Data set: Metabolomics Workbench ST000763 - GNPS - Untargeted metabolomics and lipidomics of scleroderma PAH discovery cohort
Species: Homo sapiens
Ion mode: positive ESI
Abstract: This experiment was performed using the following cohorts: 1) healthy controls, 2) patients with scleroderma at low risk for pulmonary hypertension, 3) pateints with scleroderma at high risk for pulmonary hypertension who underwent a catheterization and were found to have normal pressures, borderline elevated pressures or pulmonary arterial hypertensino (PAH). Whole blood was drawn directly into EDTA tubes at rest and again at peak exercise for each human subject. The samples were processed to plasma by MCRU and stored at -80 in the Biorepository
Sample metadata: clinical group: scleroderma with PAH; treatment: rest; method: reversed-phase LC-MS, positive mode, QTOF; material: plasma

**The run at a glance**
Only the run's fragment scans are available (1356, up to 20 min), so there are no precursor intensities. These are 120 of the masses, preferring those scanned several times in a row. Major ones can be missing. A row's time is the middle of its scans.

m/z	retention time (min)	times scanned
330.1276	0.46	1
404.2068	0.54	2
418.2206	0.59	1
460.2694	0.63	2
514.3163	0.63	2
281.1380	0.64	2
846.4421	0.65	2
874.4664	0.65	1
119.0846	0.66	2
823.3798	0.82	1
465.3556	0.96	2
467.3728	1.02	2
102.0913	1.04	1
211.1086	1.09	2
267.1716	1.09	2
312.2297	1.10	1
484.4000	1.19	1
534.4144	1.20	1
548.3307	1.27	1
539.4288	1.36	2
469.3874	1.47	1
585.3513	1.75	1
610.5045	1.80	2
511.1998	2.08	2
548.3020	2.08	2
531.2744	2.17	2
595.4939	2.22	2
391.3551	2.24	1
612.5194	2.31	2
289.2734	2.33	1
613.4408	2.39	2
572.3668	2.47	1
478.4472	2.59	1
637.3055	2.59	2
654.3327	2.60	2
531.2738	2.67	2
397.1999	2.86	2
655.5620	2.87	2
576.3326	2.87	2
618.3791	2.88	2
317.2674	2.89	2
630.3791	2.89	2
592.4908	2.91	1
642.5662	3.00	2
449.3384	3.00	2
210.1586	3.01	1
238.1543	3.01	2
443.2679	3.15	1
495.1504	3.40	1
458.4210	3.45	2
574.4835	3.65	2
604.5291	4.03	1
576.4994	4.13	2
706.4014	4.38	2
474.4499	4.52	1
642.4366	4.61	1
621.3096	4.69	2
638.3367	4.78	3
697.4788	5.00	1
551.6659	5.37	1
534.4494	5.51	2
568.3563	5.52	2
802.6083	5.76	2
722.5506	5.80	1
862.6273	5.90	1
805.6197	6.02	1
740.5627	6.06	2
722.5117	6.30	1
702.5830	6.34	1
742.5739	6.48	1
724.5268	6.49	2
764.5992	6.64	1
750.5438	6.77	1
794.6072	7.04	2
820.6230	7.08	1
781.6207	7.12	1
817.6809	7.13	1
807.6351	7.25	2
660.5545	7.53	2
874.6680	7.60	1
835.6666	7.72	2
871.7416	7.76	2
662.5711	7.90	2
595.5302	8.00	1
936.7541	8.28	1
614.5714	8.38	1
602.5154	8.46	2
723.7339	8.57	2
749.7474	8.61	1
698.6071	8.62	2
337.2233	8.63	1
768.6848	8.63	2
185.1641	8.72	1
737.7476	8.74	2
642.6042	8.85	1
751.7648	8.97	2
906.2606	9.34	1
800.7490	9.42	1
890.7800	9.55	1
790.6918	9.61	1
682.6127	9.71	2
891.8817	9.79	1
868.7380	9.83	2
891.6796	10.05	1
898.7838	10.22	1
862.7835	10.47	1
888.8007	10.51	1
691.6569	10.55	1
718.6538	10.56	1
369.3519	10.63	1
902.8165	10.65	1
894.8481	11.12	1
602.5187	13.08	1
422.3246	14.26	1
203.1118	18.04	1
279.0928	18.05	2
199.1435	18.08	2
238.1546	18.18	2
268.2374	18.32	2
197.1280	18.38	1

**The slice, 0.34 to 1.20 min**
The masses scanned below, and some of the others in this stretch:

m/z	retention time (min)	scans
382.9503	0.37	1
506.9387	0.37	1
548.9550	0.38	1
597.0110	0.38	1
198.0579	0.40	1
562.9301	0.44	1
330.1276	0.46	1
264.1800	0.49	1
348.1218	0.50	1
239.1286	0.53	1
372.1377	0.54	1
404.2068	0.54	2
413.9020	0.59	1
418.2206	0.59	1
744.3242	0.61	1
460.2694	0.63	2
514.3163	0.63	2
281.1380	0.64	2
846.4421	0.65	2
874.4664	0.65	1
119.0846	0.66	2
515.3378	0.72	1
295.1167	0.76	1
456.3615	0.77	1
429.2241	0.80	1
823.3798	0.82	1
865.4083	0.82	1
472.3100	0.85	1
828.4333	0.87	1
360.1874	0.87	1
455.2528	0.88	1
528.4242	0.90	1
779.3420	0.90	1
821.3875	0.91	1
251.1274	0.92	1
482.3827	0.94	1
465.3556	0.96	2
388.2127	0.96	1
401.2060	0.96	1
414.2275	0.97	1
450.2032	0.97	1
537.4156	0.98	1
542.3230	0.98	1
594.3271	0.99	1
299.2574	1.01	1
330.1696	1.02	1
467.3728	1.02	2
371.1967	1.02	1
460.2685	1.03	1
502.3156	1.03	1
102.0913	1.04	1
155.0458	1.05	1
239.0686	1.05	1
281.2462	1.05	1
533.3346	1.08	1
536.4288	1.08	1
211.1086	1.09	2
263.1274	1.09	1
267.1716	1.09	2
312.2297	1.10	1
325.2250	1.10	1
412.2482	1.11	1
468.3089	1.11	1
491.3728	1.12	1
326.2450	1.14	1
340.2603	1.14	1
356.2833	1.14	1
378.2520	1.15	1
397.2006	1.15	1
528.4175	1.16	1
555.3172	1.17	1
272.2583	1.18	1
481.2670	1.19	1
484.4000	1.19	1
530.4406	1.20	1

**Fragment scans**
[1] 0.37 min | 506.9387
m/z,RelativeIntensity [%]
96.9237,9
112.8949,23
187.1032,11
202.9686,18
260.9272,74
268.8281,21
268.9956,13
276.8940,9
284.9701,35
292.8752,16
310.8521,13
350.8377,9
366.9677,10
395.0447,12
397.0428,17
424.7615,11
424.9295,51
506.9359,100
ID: Reads as inorganic or metal-containing ion. Estimated probability 0.80.

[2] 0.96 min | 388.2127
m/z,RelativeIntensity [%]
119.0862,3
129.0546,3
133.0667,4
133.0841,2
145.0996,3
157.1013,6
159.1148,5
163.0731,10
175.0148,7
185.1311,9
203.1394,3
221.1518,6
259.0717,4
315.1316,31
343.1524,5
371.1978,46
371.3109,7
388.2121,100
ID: Low-mass fragments fit 157.1013 C12H13+, 119.0862 C9H11+.

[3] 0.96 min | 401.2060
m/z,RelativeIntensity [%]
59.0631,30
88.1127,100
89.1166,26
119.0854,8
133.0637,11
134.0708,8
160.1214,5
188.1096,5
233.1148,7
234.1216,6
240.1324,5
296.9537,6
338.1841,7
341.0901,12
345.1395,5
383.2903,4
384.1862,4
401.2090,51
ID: Low-mass fragments fit 134.0708 C7H8N3+, 119.0854 C9H11+, 88.1127 C5H14N+.

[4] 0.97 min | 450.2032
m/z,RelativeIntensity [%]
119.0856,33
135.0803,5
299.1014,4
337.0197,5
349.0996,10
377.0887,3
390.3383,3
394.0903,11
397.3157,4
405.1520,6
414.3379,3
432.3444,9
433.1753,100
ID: Low-mass fragments fit 119.0856 C9H11+. Formula candidates: C25H28N3O5+ 0.44; C22H29FN3O6+ 0.14; C20H33N3NaO5S+ 0.11.

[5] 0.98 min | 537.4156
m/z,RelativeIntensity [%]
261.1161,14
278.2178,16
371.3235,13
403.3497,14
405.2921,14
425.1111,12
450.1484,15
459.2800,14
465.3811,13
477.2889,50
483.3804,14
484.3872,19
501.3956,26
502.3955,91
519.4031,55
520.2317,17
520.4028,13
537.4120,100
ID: Tentative composition C32H57O6+.

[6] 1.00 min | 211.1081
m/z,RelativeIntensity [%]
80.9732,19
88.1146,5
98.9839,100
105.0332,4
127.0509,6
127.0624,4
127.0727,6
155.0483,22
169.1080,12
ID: Likely formula C8H19O4P ([M+H]+, ion C8H20O4P+). This scan alone may not settle the call. Estimated probability 0.74.
Structure candidates for C8H19O4P [M+H]+, most likely first: Di-n-butyl phosphate, CCCCOP(=O)(O)OCCCC: 0.11; Octyl dihydrogen phosphate, CCCCCCCCOP(=O)(O)O: 0.05; other: 0.84
Peaks: 98.9839: H4O4P+; 80.9732: H2O3P+

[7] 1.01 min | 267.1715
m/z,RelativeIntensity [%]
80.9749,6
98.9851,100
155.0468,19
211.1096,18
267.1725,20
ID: [M+H]+ of C12H27O4P: Tributyl phosphate, CCCCOP(=O)(OCCCC)OCCCC. Estimated probability 0.92. Class: Organic phosphoric acids and derivatives.
Structure candidates for C12H27O4P [M+H]+, most likely first: Tributyl phosphate, CCCCOP(=O)(OCCCC)OCCCC: 0.92; other: 0.08
Peaks: 267.1725: precursor; 211.1096: C8H20O4P+; 155.0468: C4H12O4P+; 98.9851: H4O4P+

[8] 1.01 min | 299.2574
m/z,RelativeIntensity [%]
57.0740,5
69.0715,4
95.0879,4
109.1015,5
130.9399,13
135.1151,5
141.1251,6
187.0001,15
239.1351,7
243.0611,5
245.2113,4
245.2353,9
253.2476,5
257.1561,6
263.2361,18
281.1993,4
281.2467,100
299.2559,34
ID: Likely formula C18H34O3 ([M+H]+, ion C18H35O3+). This scan alone may not settle the call. Estimated probability 0.77.
Structure candidates for C18H34O3 [M+H]+, most likely first: 10-Oxooctadecanoic acid, CCCCCCCCC(=O)CCCCCCCCC(=O)O: 0.12; 12-Oxooctadecanoic acid, CCCCCCC(=O)CCCCCCCCCCC(=O)O: 0.06; 4-Oxooctadecanoic acid, CCCCCCCCCCCCCCC(=O)CCC(=O)O: 0.03; other: 0.79
Peaks: 299.2559: precursor; 281.2467: C18H33O2+; 263.2361: C18H31O+; 245.2113: C14H29O3+; 109.1015: C8H13+

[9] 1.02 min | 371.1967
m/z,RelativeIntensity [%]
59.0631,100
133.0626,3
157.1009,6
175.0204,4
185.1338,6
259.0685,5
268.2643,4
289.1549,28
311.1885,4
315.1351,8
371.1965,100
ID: Ion formula C21H27N2O4+; adduct and structure open. Another ion of the same compound would help confirm this.

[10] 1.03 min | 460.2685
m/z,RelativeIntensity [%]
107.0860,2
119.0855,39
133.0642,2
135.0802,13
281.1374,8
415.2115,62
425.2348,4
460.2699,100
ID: Tentative composition C26H38NO6+. Estimated probability 0.59.
Peaks: 460.2699: precursor; 425.2348: C26H33O5+; 415.2115: C24H31O6+; 281.1374: C15H21O5+; 135.0802: C9H11O+; 119.0855: C9H11+

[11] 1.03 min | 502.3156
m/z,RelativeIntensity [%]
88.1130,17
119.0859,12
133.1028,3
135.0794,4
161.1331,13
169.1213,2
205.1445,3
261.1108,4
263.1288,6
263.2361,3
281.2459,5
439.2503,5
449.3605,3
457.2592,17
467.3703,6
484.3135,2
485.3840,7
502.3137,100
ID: Losses from the precursor: C2H7N to 457.2592. Low-mass fragments fit 161.1331 C12H17+, 119.0859 C9H11+, 88.1130 C5H14N+.

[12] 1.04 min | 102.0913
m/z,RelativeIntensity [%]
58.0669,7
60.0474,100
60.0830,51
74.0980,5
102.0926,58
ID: Tentative composition C5H12NO+.

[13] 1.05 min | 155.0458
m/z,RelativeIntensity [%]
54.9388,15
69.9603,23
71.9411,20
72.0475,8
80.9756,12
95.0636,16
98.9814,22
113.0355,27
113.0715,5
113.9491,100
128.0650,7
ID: Reads as inorganic or metal-containing ion. Estimated probability 0.80.

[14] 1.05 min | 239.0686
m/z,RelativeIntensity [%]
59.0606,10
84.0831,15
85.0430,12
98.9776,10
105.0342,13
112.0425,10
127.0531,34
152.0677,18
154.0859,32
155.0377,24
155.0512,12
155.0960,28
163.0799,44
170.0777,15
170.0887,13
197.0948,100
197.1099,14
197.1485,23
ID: Low-mass fragments fit 59.0606 C2H7N2+.

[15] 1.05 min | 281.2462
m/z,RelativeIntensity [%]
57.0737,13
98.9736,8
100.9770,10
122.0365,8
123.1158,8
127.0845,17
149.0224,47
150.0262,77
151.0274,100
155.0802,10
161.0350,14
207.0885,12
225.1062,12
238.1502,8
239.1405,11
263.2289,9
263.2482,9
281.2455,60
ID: No confident match or formula.

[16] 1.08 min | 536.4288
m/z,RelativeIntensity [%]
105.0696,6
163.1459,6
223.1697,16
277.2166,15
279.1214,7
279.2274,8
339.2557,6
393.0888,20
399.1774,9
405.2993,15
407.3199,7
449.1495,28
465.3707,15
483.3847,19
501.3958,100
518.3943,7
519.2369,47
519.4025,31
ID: Losses from the precursor: NH3 to 519.4025. Low-mass fragments fit 105.0696 C8H9+.

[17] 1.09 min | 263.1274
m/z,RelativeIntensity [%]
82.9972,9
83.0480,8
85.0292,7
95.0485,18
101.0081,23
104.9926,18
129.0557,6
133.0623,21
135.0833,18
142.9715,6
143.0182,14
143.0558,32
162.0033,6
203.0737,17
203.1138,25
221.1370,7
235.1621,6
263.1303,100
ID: Low-mass fragments fit 85.0292 C4H5O2+.

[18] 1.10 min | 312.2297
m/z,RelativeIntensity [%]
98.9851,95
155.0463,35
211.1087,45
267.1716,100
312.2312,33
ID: Likely formula C14H31O4P ([M+NH4]+, ion C14H35NO4P+). Estimated probability 0.71. Class: Organic phosphoric acids and derivatives.
Structure candidates for C14H31O4P [M+NH4]+, most likely first: dibutyl hexyl phosphate, CCCCCCOP(=O)(OCCCC)OCCCC: 0.11; butyl ethyl octyl phosphate, CCCCCCCCOP(=O)(OCC)OCCCC: 0.04; other: 0.85
Peaks: 312.2312: precursor; 267.1716: C12H28O4P+; 211.1087: C8H20O4P+; 155.0463: C4H12O4P+; 98.9851: H4O4P+

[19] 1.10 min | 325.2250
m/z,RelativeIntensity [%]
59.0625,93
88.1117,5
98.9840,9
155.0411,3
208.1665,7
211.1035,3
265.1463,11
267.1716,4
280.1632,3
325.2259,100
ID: Ion formula C14H34N2O4P+; adduct and structure open. Another ion of the same compound would help confirm this.

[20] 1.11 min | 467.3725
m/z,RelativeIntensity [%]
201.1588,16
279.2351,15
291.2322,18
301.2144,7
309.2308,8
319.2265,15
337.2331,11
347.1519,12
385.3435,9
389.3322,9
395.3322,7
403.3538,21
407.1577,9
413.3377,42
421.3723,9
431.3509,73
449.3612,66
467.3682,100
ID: Losses from the precursor: H2O to 449.3612, 2 H2O to 431.3509.

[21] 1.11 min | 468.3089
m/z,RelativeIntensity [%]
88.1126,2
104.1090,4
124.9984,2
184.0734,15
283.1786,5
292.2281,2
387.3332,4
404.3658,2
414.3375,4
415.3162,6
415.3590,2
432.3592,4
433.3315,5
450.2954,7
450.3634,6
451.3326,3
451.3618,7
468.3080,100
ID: Ion formula C22H47NO7P+; adduct and structure open.

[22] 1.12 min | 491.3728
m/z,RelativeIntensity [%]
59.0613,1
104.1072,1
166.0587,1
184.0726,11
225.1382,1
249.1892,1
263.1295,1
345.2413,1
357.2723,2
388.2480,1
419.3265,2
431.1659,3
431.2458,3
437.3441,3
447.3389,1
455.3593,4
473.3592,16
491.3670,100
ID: Low-mass fragments fit 104.1072 C5H14NO+, 59.0613 C2H7N2+.

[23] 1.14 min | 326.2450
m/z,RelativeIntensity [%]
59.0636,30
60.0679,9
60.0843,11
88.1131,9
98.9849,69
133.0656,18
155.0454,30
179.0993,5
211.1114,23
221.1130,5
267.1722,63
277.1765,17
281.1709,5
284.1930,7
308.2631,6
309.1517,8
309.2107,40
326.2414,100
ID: Losses from the precursor: C3H9N to 267.1722. Low-mass fragments fit 88.1131 C5H14N+.

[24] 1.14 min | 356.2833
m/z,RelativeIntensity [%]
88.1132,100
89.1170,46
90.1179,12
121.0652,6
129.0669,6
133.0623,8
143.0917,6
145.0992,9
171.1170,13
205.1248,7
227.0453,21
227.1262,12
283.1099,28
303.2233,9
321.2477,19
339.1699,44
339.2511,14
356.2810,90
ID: Losses from the precursor: H2O + NH3 to 321.2477. Low-mass fragments fit 121.0652 C8H9O+.

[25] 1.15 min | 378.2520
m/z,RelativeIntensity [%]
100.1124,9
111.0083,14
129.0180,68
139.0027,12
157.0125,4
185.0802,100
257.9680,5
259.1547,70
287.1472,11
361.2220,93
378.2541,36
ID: Low-mass fragments fit 111.0083 C5H3O3+, 100.1124 C6H14N+.

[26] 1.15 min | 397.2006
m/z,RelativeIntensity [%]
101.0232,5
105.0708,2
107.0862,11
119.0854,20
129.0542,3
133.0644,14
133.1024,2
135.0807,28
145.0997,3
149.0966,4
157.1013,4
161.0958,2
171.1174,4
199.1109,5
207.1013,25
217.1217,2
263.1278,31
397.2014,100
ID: Tentative composition C24H29O5+. Estimated probability 0.58.
Structure candidates for C24H30O6 [M+H-H2O]+, most likely first: Dimethyldibenzylidene sorbitol, Cc1ccc(C2OC3COC(c4ccc(C)c(C)c4)OC3C(C(O)CO)O2)cc1C: 0.10; Cc1cc(C)cc(C2OC3COC(c4cc(C)cc(C)c4)OC3C(C(O)CO)O2)c1: 0.03; other: 0.87
Peaks: 397.2014: precursor; 263.1278: C15H19O4+; 217.1217: C14H17O2+; 207.1013: C12H15O3+; 199.1109: C14H15O+; 171.1174: C13H15+; 161.0958: C11H13O+; 157.1013: C12H13+; 149.0966: C10H13O+; 135.0807: C9H11O+; 133.0644: C9H9O+; 129.0542: C6H9O3+; 119.0854: C9H11+; 107.0862: C8H11+; 105.0708: C8H9+; 101.0232: C4H5O3+

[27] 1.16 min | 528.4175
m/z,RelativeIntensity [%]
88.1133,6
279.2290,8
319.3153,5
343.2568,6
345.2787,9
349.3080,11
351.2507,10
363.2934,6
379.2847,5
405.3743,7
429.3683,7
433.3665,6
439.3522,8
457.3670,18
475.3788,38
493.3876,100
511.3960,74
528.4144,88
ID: Tentative composition C32H54N3O3+. This scan alone may not settle the call.

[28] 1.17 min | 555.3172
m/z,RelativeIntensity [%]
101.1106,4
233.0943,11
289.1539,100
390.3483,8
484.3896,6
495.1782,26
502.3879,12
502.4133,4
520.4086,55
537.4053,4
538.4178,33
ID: Elutes with scan 7, and together they fit one molecule, C12H27O4P, as [M+H]+ there and [2M+Na]+ here. The ion is then C24H54NaO8P2+.

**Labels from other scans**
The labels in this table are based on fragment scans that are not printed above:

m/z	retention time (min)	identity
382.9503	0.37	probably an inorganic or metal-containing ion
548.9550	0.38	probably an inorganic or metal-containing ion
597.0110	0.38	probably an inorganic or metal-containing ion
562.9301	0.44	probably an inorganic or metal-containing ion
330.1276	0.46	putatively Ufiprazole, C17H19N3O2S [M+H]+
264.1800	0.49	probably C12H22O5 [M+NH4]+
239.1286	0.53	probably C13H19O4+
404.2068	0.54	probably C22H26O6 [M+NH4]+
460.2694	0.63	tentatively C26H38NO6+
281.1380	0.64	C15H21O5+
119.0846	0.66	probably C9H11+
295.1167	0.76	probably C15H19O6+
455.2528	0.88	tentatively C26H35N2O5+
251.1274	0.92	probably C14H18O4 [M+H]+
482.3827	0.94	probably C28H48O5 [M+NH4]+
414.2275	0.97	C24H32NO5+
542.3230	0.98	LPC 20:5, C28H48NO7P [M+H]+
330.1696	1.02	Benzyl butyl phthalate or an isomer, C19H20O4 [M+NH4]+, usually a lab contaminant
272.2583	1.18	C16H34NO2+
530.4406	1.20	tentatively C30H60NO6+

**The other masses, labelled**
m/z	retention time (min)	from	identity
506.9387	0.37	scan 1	probably an inorganic or metal-containing ion
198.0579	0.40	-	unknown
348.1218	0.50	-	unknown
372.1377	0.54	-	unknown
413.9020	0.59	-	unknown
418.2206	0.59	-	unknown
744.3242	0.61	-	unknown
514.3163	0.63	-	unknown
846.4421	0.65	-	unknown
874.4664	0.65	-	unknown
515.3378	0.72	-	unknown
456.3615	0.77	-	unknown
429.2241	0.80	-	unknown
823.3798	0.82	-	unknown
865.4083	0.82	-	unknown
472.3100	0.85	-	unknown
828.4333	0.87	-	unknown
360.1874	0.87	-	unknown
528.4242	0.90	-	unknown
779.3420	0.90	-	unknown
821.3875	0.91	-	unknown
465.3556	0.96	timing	probably [M+H]+ of the molecule that gives 482.3827 (C28H48O5)
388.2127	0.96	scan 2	unknown
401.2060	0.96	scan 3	unknown
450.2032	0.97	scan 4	unknown
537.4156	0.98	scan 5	tentatively C32H57O6+
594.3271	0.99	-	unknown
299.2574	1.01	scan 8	probably C18H34O3 [M+H]+
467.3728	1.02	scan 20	unknown
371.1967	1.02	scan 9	probably C21H27N2O4+
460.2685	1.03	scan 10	tentatively C26H38NO6+
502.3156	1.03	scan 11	unknown
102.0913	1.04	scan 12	tentatively C5H12NO+
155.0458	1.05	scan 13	probably an inorganic or metal-containing ion
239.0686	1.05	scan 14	unknown
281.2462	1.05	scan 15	unknown
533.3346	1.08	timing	probably [2M+H]+ of the molecule that gives 267.1716 (Tributyl phosphate), usually a lab contaminant
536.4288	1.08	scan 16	unknown
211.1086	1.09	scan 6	probably C8H19O4P [M+H]+
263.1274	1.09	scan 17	unknown
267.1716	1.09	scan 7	Tributyl phosphate, C12H27O4P [M+H]+, usually a lab contaminant
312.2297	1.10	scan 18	probably C14H31O4P [M+NH4]+
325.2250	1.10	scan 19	probably C14H34N2O4P+
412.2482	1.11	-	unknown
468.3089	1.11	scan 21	probably C22H47NO7P+
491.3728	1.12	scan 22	unknown
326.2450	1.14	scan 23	unknown
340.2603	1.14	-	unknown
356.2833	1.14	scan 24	unknown
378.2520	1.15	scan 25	unknown
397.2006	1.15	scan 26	tentatively C24H29O5+
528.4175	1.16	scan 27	tentatively C32H54N3O3+
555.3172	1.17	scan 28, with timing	probably [2M+Na]+ of the molecule that gives 267.1716 (Tributyl phosphate), usually a lab contaminant
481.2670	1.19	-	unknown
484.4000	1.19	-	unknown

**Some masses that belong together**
- At 0.94 min, 2 masses probably come from one molecule, C28H48O5: 482.3827 [M+NH4]+ and 465.3556 [M+H]+.
- At 1.09 min, 3 masses probably come from one molecule, Tributyl phosphate (C12H27O4P), usually a lab contaminant: 267.1716 [M+H]+, 533.3346 [2M+H]+ and 555.3172 [2M+Na]+.